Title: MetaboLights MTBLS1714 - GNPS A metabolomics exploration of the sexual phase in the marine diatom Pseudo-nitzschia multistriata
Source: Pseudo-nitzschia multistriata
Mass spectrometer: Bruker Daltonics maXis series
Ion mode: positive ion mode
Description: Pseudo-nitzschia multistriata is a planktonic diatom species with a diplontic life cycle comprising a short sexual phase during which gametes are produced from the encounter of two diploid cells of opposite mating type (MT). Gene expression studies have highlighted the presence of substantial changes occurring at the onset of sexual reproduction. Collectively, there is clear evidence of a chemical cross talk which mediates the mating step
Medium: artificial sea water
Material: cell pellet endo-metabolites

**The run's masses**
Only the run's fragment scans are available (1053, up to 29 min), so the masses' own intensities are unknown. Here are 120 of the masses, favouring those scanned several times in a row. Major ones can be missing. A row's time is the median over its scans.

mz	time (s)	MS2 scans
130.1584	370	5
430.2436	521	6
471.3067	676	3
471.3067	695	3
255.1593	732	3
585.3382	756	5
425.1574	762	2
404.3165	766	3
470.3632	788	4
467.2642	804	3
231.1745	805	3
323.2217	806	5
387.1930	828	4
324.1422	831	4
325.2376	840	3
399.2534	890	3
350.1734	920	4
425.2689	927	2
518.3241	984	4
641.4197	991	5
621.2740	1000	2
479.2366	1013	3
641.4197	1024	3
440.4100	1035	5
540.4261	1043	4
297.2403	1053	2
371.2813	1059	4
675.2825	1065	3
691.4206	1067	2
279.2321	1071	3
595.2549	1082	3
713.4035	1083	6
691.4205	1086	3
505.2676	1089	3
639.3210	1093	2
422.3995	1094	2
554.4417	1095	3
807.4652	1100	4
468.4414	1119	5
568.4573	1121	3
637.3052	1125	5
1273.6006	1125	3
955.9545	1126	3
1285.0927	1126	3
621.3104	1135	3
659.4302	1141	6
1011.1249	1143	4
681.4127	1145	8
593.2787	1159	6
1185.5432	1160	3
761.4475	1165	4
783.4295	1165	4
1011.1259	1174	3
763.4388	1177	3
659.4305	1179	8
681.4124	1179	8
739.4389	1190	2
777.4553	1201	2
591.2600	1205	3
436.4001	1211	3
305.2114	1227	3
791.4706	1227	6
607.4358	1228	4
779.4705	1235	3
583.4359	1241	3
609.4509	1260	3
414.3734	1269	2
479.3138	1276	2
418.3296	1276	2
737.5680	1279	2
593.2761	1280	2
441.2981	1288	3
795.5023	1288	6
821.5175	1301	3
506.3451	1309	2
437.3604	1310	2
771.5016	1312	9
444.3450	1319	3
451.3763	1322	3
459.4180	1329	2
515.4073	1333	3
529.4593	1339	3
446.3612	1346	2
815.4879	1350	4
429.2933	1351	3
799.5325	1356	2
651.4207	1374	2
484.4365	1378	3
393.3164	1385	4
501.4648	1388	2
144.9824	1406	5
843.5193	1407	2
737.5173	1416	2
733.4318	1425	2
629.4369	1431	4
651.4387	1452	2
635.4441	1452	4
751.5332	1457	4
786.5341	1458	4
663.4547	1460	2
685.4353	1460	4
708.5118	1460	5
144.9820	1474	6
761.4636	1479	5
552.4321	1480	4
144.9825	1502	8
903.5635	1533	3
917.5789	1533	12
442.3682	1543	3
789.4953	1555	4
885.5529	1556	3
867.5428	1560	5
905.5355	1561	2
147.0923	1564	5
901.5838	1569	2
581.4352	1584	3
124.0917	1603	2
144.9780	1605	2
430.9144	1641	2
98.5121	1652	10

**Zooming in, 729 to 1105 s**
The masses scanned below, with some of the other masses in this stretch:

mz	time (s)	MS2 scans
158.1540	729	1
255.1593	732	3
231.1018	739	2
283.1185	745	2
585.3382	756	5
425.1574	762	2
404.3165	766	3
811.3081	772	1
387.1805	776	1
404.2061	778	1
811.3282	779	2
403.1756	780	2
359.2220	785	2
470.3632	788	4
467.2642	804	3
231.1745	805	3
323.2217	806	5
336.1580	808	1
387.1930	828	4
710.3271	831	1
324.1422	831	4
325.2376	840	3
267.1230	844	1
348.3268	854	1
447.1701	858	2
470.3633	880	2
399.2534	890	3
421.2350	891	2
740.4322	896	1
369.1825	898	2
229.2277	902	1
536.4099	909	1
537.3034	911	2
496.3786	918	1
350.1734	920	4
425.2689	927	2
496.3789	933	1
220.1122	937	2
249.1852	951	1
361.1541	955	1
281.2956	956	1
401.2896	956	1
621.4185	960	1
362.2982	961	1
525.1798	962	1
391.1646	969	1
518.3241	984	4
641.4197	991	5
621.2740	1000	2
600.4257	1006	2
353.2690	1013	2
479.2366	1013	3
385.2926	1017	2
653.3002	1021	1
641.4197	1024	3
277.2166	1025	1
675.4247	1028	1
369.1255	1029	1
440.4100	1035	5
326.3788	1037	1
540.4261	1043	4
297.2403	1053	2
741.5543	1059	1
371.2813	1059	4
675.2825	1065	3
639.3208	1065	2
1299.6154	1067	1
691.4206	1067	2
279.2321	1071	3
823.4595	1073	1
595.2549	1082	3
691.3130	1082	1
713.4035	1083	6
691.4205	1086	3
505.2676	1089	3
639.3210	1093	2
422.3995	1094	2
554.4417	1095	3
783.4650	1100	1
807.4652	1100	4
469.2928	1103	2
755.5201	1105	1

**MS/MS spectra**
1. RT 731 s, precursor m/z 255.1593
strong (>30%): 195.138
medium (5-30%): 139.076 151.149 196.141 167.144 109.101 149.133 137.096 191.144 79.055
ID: C14H23O4+; most likely C14H22O4 as [M+H]+. No structure assigned.
Peak assignments:
  79.055 C6H7+
  109.101 C8H13+
  137.096 C9H13O+
  139.076 C8H11O2+
  149.133 C11H17+
  151.149 C11H19+
  167.144 C11H19O+ loss of C3H4O3
  191.144 C13H19O+ loss of CH2O2 + H2O
  195.138 C12H19O2+ loss of C2H4O2

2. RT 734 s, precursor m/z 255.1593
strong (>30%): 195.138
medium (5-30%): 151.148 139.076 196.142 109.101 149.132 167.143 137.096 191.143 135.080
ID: C14H23O4+; most likely C14H22O4 as [M+H]+. No structure assigned.
Peak assignments:
  109.101 C8H13+
  135.080 C9H11O+
  137.096 C9H13O+
  139.076 C8H11O2+
  149.132 C11H17+
  151.148 C11H19+
  167.143 C11H19O+ loss of C3H4O3
  191.143 C13H19O+ loss of CH2O2 + H2O
  195.138 C12H19O2+ loss of C2H4O2

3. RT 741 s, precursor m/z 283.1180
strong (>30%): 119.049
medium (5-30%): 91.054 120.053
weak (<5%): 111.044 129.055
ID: Candidate ion formulas, none certain: C14H19O6+ 0.82. The first would be C14H18O6 as [M+H]+. If C14H19O6+: assigned product ions: 119.049 C8H7O+, 91.054 C7H7+. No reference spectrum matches.

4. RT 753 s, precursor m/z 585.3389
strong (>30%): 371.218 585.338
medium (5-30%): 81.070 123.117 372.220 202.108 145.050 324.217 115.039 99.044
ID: Small ions: 123.117 C9H15+, 115.039 C5H7O3+, 81.070 C6H9+. Candidate ion formulas, none certain: C29H49N2O10+ 0.37. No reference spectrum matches.

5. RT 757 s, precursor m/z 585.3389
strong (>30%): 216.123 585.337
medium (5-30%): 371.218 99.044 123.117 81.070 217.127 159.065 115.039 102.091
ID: Ion formula probably C29H49N2O10+.
Peak assignments:
  81.070 C6H9+
  99.044 C5H7O2+
  102.091 C5H12NO+
  115.039 C5H7O3+
  123.117 C9H15+
  159.065 C7H11O4+
  216.123 C10H18NO4+
  371.218 C18H31N2O6+
  585.337 C29H49N2O10+ (precursor)

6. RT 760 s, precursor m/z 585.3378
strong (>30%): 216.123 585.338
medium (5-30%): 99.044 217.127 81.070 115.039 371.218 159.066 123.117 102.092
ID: Ion formula probably C29H49N2O10+.
Peak assignments:
  81.070 C6H9+
  99.044 C5H7O2+
  102.092 C5H12NO+
  115.039 C5H7O3+
  123.117 C9H15+
  159.066 C7H11O4+
  216.123 C10H18NO4+
  371.218 C18H31N2O6+
  585.338 C29H49N2O10+ (precursor)

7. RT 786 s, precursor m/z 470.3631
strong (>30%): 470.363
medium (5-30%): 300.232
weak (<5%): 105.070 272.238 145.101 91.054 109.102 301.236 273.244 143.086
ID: Ion formula C30H48NO3+; adduct and structure open. A better scan would help confirm this.
Peak assignments:
  91.054 C7H7+
  105.070 C8H9+
  109.102 C8H13+
  143.086 C11H11+
  145.101 C11H13+
  272.238 C19H30N+
  273.244 C16H33O3+
  300.232 C20H30NO+
  470.363 C30H48NO3+ (precursor)

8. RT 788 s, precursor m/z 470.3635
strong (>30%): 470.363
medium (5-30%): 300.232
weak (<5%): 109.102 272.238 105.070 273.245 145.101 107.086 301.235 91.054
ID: Ion formula C30H48NO3+; adduct and structure open. A better scan would help confirm this.
Peak assignments:
  91.054 C7H7+
  105.070 C8H9+
  107.086 C8H11+
  109.102 C8H13+
  145.101 C11H13+
  272.238 C19H30N+
  273.245 C19H31N+•
  300.232 C20H30NO+
  470.363 C30H48NO3+ (precursor)

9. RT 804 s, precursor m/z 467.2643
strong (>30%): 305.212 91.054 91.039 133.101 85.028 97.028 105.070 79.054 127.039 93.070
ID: Probably MGMG 16:4, C25H40O9, as [M+H-H2O]+.
Peak assignments:
  79.054 C6H7+
  85.028 C4H5O2+
  91.039 C3H7O3+
  91.054 C7H7+
  93.070 C7H9+
  97.028 C5H5O2+
  105.070 C8H9+
  127.039 C6H7O3+
  133.101 C10H13+
  305.212 C19H29O3+

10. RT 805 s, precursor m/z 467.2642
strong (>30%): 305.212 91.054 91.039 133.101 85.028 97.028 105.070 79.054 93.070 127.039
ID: Probably MGMG 16:4, C25H40O9, as [M+H-H2O]+.
Peak assignments:
  79.054 C6H7+
  85.028 C4H5O2+
  91.039 C3H7O3+
  91.054 C7H7+
  93.070 C7H9+
  97.028 C5H5O2+
  105.070 C8H9+
  127.039 C6H7O3+
  133.101 C10H13+
  305.212 C19H29O3+

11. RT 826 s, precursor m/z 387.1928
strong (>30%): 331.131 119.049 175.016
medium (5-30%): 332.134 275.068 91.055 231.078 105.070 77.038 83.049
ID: Ion formula probably C21H27N2O5+. A better scan would help confirm this.

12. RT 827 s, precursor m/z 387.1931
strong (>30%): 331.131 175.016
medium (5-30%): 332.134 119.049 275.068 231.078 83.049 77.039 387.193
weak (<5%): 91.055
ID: Ion formula probably C21H27N2O5+. A better scan would help confirm this.
Peak assignments:
  77.039 C6H5+
  83.049 C5H7O+
  119.049 C8H7O+
  231.078 C12H11N2O3+
  275.068 C13H11N2O5+
  331.131 C17H19N2O5+ loss of C4H8
  387.193 C21H27N2O5+ (precursor)

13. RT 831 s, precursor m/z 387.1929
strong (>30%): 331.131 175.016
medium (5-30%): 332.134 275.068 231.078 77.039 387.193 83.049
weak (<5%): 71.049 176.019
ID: Ion formula probably C21H27N2O5+. A better scan would help confirm this.
Peak assignments:
  77.039 C6H5+
  83.049 C5H7O+
  275.068 C13H11N2O5+
  331.131 C17H19N2O5+ loss of C4H8
  387.193 C21H27N2O5+ (precursor)

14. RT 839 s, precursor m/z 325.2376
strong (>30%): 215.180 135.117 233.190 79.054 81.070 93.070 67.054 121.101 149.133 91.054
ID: Probably MG 16:3, C19H32O4, as [M+H]+.
Peak assignments:
  67.054 C5H7+
  79.054 C6H7+
  81.070 C6H9+
  91.054 C7H7+
  93.070 C7H9+
  121.101 C9H13+
  135.117 C10H15+
  149.133 C11H17+
  215.180 C16H23+
  233.190 C16H25O+ loss of C3H8O3

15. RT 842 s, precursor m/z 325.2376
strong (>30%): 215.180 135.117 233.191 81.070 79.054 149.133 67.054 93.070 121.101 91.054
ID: Probably MG 16:3, C19H32O4, as [M+H]+.
Peak assignments:
  67.054 C5H7+
  79.054 C6H7+
  81.070 C6H9+
  91.054 C7H7+
  93.070 C7H9+
  121.101 C9H13+
  135.117 C10H15+
  149.133 C11H17+
  215.180 C16H23+
  233.191 C16H25O+ loss of C3H8O3

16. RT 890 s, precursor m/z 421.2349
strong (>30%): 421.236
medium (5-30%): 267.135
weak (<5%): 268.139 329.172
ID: C25H34NaO4+; most likely C25H34O4 as [M+Na]+. No structure assigned.
Peak assignments:
  267.135 C16H20NaO2+
  329.172 C18H26NaO4+ loss of C7H8
  421.236 C25H34NaO4+ (precursor)

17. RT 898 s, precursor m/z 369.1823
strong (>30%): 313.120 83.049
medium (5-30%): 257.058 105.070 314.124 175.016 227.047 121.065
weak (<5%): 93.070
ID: Ion formula probably C21H25N2O4+.

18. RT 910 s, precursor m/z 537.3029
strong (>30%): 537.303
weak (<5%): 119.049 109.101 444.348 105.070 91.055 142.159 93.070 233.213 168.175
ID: Small ions: 168.175 C11H22N+, 142.159 C9H20N+, 109.101 C8H13+, 105.070 C8H9+, 93.070 C7H9+, 91.055 C7H7+. Commonly read as 91.055 (benzyl or tropylium), though other structures fit. No confident formula. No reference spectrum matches.

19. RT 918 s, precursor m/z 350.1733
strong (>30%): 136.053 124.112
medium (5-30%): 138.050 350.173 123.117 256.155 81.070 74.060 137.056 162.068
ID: Small ions: 124.112 C8H14N+, 123.117 C9H15+, 81.070 C6H9+, 74.060 C3H8NO+. No confident formula. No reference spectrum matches.

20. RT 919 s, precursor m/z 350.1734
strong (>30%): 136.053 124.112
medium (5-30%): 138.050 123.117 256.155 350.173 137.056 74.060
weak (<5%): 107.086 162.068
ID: Small ions: 124.112 C8H14N+, 123.117 C9H15+, 74.060 C3H8NO+. No confident formula. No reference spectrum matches.

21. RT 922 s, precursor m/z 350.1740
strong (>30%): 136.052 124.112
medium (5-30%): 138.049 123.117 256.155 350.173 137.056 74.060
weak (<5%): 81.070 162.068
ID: Small ions: 124.112 C8H14N+, 123.117 C9H15+, 74.060 C3H8NO+. No confident formula. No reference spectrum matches.

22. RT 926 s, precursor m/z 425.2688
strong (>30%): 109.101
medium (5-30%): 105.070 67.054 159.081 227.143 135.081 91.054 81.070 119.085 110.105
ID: [M+H]+ of C27H36O4; a weak lead is Apo-10a(2)-fucoxanthinal, CC(C=CC=O)=CC=CC=C(C)C=CC=C(C)C(=O)CC12OC1(C)CC(O)CC2(C)C or something close to it.
Peak assignments:
  67.054 C5H7+
  81.070 C6H9+
  91.054 C7H7+
  105.070 C8H9+
  109.101 C8H13+
  119.085 C9H11+
  135.081 C9H11O+
  159.081 C11H11O+
  227.143 C16H19O+
Structure candidates for C27H36O4 [M+H]+, most likely first:
  Apo-10a(2)-fucoxanthinal, CC(C=CC=O)=CC=CC=C(C)C=CC=C(C)C(=O)CC12OC1(C)CC(O)CC2(C)C, p=0.40
  CC(C=CC=O)=CC=CC=C(C)C=CC=C(C)C(=O)CC(=O)C1(C)CC(O)CC1(C)C (in silico), p=0.05
  not listed, p=0.55

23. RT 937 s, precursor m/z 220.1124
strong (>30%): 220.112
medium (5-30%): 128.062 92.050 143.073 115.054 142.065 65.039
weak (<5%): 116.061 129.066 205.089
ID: Likely N-phenyl-2H-naphthalen-1-imine, C1=Cc2ccccc2C(=Nc2ccccc2)C1 (C16H13N, [M+H]+). Likely class: Naphthalenes.
Peak assignments:
  65.039 C5H5+
  92.050 C6H6N+
  115.054 C9H7+
  128.062 C10H8+•
  142.065 C10H8N+ (piece *N=C1CC=Cc2ccccc21)
  143.073 C10H9N+•
  205.089 C15H11N+•
  220.112 C16H14N+ (precursor)
Structure candidates for C16H13N [M+H]+, most likely first:
  N-phenyl-2H-naphthalen-1-imine, C1=Cc2ccccc2C(=Nc2ccccc2)C1, p=0.71
  N-phenyl-1H-naphthalen-2-imine, C1=Cc2ccccc2CC1=Nc1ccccc1, p=0.06
  not listed, p=0.23

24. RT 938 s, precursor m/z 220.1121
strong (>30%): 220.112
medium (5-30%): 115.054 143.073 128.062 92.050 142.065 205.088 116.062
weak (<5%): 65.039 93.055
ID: Likely N-phenyl-2H-naphthalen-1-imine, C1=Cc2ccccc2C(=Nc2ccccc2)C1 (C16H13N, [M+H]+).
Peak assignments:
  65.039 C5H5+
  92.050 C6H6N+
  115.054 C9H7+
  116.062 C9H8+•
  128.062 C10H8+•
  142.065 C10H8N+ (piece *N=C1CC=Cc2ccccc21)
  143.073 C10H9N+•
  205.088 C15H11N+•
  220.112 C16H14N+ (precursor)
Structure candidates for C16H13N [M+H]+, most likely first:
  N-phenyl-2H-naphthalen-1-imine, C1=Cc2ccccc2C(=Nc2ccccc2)C1, p=0.71
  N-phenyl-1H-naphthalen-2-imine, C1=Cc2ccccc2CC1=Nc1ccccc1, p=0.06
  not listed, p=0.23

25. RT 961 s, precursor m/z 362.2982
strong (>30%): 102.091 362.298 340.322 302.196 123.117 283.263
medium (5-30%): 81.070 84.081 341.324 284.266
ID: Small ions: 123.117 C9H15+, 84.081 C5H10N+, 81.070 C6H9+. Commonly read as 84.081 (lysine or pipecolate immonium), though other structures fit. No confident formula. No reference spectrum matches.

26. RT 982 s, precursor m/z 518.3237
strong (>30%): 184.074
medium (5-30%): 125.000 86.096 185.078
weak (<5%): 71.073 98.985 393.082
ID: C26H49NO7P+; most likely C26H48NO7P as [M+H]+. No structure assigned.
Peak assignments:
  86.096 C5H12N+
  125.000 C2H6O4P+
  184.074 C5H15NO4P+

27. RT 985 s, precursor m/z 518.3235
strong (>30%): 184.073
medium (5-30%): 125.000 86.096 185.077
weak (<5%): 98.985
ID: C26H49NO7P+; most likely C26H48NO7P as [M+H]+. No structure assigned. Likely class: Glycerophospholipids.
Peak assignments:
  86.096 C5H12N+
  125.000 C2H6O4P+
  184.073 C5H15NO4P+

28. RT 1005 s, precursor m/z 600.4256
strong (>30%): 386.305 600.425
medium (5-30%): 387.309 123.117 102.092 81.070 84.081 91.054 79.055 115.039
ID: Small ions: 123.117 C9H15+, 115.039 C5H7O3+, 102.092 C5H12NO+, 91.054 C7H7+, 84.081 C5H10N+, 81.070 C6H9+, 79.055 C6H7+. No confident formula. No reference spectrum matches.

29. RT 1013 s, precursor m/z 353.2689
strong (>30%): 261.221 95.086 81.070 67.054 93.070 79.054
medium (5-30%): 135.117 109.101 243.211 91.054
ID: A weak lead: MG 18:3, C21H36O4, [M+H]+.
Peak assignments:
  67.054 C5H7+
  79.054 C6H7+
  81.070 C6H9+
  91.054 C7H7+
  93.070 C7H9+
  95.086 C7H11+
  109.101 C8H13+
  135.117 C10H15+
  243.211 C18H27+
  261.221 C18H29O+ loss of C3H8O3

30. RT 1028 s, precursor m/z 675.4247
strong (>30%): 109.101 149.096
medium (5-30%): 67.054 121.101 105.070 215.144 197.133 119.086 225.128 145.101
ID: [M+H]+ of C42H58O7; a weak lead is CC(=O)OC1CC(C)(C)C(=C=CC(=CC=CC(C)=CC=CC=C(C)C=CC=C(C)C(=O)CC23OC2(C)CC(O)CC3(C)C)CO)C(C)(O)C1 or something close to it.
Peak assignments:
  67.054 C5H7+
  105.070 C8H9+
  109.101 C8H13+
  119.086 C9H11+
  121.101 C9H13+
  145.101 C11H13+
  149.096 C10H13O+
  197.133 C15H17+
  215.144 C15H19O+
  225.128 C16H17O+
Structure candidates for C42H58O7 [M+H]+, most likely first:
  CC(=O)OC1CC(C)(C)C(=C=CC(=CC=CC(C)=CC=CC=C(C)C=CC=C(C)C(=O)CC23OC2(C)CC(O)CC3(C)C)CO)C(C)(O)C1, p=0.26
  CC(=O)OC1CC(C)(C)C(=C2OC2C(C)=CC=CC(C)=CC=CC=C(C)C=CC=C(C)C(=O)CC23OC2(C)CC(O)CC3(C)C)C(C)(O)C1, p=0.04
  not listed, p=0.70

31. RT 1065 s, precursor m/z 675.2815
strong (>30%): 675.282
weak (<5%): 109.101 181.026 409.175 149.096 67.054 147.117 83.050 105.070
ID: Small ions: 147.117 C11H15+, 109.101 C8H13+, 105.070 C8H9+, 83.050 C5H7O+, 67.054 C5H7+. No confident formula. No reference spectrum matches.

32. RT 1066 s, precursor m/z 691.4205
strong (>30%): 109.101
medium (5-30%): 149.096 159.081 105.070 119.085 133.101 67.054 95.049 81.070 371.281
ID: C42H59O8+; most likely C42H58O8 as [M+H]+. No structure assigned.
Peak assignments:
  67.054 C5H7+
  81.070 C6H9+
  95.049 C6H7O+
  105.070 C8H9+
  109.101 C8H13+
  119.085 C9H11+
  133.101 C10H13+
  149.096 C10H13O+
  159.081 C11H11O+
  371.281 C21H39O5+

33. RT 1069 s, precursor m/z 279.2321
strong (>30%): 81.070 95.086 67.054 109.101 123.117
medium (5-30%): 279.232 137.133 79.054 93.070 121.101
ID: Ion formula C18H31O2+; adduct and structure open.
Peak assignments:
  67.054 C5H7+
  79.054 C6H7+
  81.070 C6H9+
  93.070 C7H9+
  95.086 C7H11+
  109.101 C8H13+
  121.101 C9H13+
  123.117 C9H15+
  137.133 C10H17+
  279.232 C18H31O2+ (precursor)

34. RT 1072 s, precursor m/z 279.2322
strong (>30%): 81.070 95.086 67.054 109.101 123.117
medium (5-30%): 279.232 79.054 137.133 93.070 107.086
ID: Ion formula C18H31O2+; adduct and structure open. Likely class: Fatty Acyls.
Peak assignments:
  67.054 C5H7+
  79.054 C6H7+
  81.070 C6H9+
  93.070 C7H9+
  95.086 C7H11+
  107.086 C8H11+
  109.101 C8H13+
  123.117 C9H15+
  137.133 C10H17+
  279.232 C18H31O2+ (precursor)

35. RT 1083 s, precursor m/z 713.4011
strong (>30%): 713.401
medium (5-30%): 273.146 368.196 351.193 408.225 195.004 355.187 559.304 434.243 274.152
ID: Ion formula C42H58NaO8+; adduct and structure open. Another ion of the same compound would help confirm this.
Peak assignments:
  273.146 C15H22NaO3+
  351.193 C21H28NaO3+
  355.187 C20H28NaO4+
  368.196 C21H29NaO4+•
  434.243 C26H35NaO4+•
  713.401 C42H58NaO8+ (precursor)

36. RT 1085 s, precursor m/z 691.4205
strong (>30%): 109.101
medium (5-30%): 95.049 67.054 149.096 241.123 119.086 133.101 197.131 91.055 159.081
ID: Ion formula C42H59O8+; adduct and structure open.
Peak assignments:
  67.054 C5H7+
  91.055 C7H7+
  95.049 C6H7O+
  109.101 C8H13+
  119.086 C9H11+
  133.101 C10H13+
  149.096 C10H13O+
  159.081 C11H11O+
  241.123 C16H17O2+

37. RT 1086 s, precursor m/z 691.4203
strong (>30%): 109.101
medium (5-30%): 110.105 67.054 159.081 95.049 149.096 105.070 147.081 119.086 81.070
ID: Ion formula C42H59O8+; adduct and structure open.
Peak assignments:
  67.054 C5H7+
  81.070 C6H9+
  95.049 C6H7O+
  105.070 C8H9+
  109.101 C8H13+
  119.086 C9H11+
  147.081 C10H11O+
  149.096 C10H13O+
  159.081 C11H11O+

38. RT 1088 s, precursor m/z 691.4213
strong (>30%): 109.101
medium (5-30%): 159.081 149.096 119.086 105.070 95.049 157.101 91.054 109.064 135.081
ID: Ion formula C42H59O8+; adduct and structure open.
Peak assignments:
  91.054 C7H7+
  95.049 C6H7O+
  105.070 C8H9+
  109.064 C7H9O+
  109.101 C8H13+
  119.086 C9H11+
  135.081 C9H11O+
  149.096 C10H13O+
  157.101 C12H13+
  159.081 C11H11O+

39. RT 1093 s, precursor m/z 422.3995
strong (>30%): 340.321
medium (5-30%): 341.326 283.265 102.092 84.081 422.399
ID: Ion formula C27H52NO2+; adduct and structure open.
Peak assignments:
  84.081 C5H10N+
  102.092 C5H12NO+
  283.265 C18H35O2+
  340.321 C21H42NO2+ loss of C6H10
  422.399 C27H52NO2+ (precursor)

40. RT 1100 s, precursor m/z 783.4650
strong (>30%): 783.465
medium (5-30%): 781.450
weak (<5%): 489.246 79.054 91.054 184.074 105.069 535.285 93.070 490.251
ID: Small ions: 105.069 C8H9+, 93.070 C7H9+, 91.054 C7H7+, 79.054 C6H7+. Commonly read as 91.054 (benzyl or tropylium), though other structures fit. No confident formula. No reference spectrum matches.

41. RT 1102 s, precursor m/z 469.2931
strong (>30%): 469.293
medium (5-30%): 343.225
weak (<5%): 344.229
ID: Ion formula probably C27H42NaO5+.
Peak assignments:
  343.225 C20H32NaO3+
  469.293 C27H42NaO5+ (precursor)

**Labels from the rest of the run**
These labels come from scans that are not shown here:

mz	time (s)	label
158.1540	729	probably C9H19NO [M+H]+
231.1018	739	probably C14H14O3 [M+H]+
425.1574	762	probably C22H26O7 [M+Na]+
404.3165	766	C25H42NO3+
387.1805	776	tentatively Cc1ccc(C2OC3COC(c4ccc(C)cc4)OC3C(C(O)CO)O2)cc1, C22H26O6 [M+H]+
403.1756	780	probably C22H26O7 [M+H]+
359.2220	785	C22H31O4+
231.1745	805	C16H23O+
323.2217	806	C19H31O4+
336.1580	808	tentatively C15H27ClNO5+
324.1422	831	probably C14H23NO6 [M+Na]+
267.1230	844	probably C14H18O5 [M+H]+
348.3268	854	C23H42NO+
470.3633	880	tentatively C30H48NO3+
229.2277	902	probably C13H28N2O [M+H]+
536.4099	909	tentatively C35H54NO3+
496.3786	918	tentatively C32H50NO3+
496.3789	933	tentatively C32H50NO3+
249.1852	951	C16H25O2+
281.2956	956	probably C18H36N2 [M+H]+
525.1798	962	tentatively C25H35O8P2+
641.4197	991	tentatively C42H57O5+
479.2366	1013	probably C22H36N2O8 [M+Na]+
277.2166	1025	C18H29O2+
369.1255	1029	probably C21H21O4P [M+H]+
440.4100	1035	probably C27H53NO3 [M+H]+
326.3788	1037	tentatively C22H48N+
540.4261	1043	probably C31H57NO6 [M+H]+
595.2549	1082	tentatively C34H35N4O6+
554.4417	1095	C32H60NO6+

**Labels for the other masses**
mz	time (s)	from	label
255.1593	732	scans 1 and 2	probably C14H22O4 [M+H]+
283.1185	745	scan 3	unlabelled
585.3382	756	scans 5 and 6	tentatively C29H49N2O10+
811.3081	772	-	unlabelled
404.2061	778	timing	probably [M+NH4]+ of the molecule that gives 387.1805 (C22H26O6)
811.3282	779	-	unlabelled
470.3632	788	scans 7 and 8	probably C30H48NO3+
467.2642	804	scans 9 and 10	likely MGMG 16:4, C25H40O9 [M+H-H2O]+
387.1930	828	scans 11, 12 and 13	tentatively C21H27N2O5+
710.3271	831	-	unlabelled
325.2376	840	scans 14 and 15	likely MG 16:3, C19H32O4 [M+H]+
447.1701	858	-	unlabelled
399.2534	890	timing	probably [M+H]+ of the molecule that gives 421.2350 (C25H34O4)
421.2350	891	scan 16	probably C25H34O4 [M+Na]+
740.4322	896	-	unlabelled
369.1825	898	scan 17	tentatively C21H25N2O4+
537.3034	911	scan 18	unlabelled
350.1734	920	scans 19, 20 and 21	unlabelled
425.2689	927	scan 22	tentatively Apo-10a(2)-fucoxanthinal or an isomer, C27H36O4 [M+H]+
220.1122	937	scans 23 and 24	likely N-phenyl-2H-naphthalen-1-imine, C16H13N [M+H]+
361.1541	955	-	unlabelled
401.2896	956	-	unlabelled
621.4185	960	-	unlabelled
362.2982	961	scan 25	unlabelled
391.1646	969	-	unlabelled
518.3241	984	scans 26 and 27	probably C26H48NO7P [M+H]+
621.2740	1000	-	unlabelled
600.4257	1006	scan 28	unlabelled
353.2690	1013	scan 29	tentatively MG 18:3, C21H36O4 [M+H]+
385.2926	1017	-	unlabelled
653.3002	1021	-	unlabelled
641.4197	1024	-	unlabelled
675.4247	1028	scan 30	tentatively CC(=O)OC1CC(C)(C)C(=C=CC(=CC=CC(C)=CC=CC=C(C)C=CC=C(C)C(=O)CC23OC2(C)CC(O)CC3(C)C)CO)C(C)(O)C1 or an isomer, C42H58O7 [M+H]+
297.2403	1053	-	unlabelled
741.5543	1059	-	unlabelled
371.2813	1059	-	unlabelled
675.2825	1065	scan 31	unlabelled
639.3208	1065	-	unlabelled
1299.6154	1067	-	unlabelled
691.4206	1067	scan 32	probably C42H58O8 [M+H]+
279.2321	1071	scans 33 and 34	C18H31O2+
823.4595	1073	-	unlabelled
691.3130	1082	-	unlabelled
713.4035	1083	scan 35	probably C42H58NaO8+
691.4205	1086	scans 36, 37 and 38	C42H59O8+
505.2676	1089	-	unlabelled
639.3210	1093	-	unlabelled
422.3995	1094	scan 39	C27H52NO2+
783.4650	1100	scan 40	unlabelled
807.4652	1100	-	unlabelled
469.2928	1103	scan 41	tentatively C27H42NaO5+
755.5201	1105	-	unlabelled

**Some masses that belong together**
- At 776 s, 2 masses probably come from one molecule, tentatively Cc1ccc(C2OC3COC(c4ccc(C)cc4)OC3C(C(O)CO)O2)cc1 (C22H26O6): 387.1805 [M+H]+ and 404.2061 [M+NH4]+.
- At 891 s, 2 masses probably come from one molecule, C25H34O4: 421.2350 [M+Na]+ and 399.2534 [M+H]+.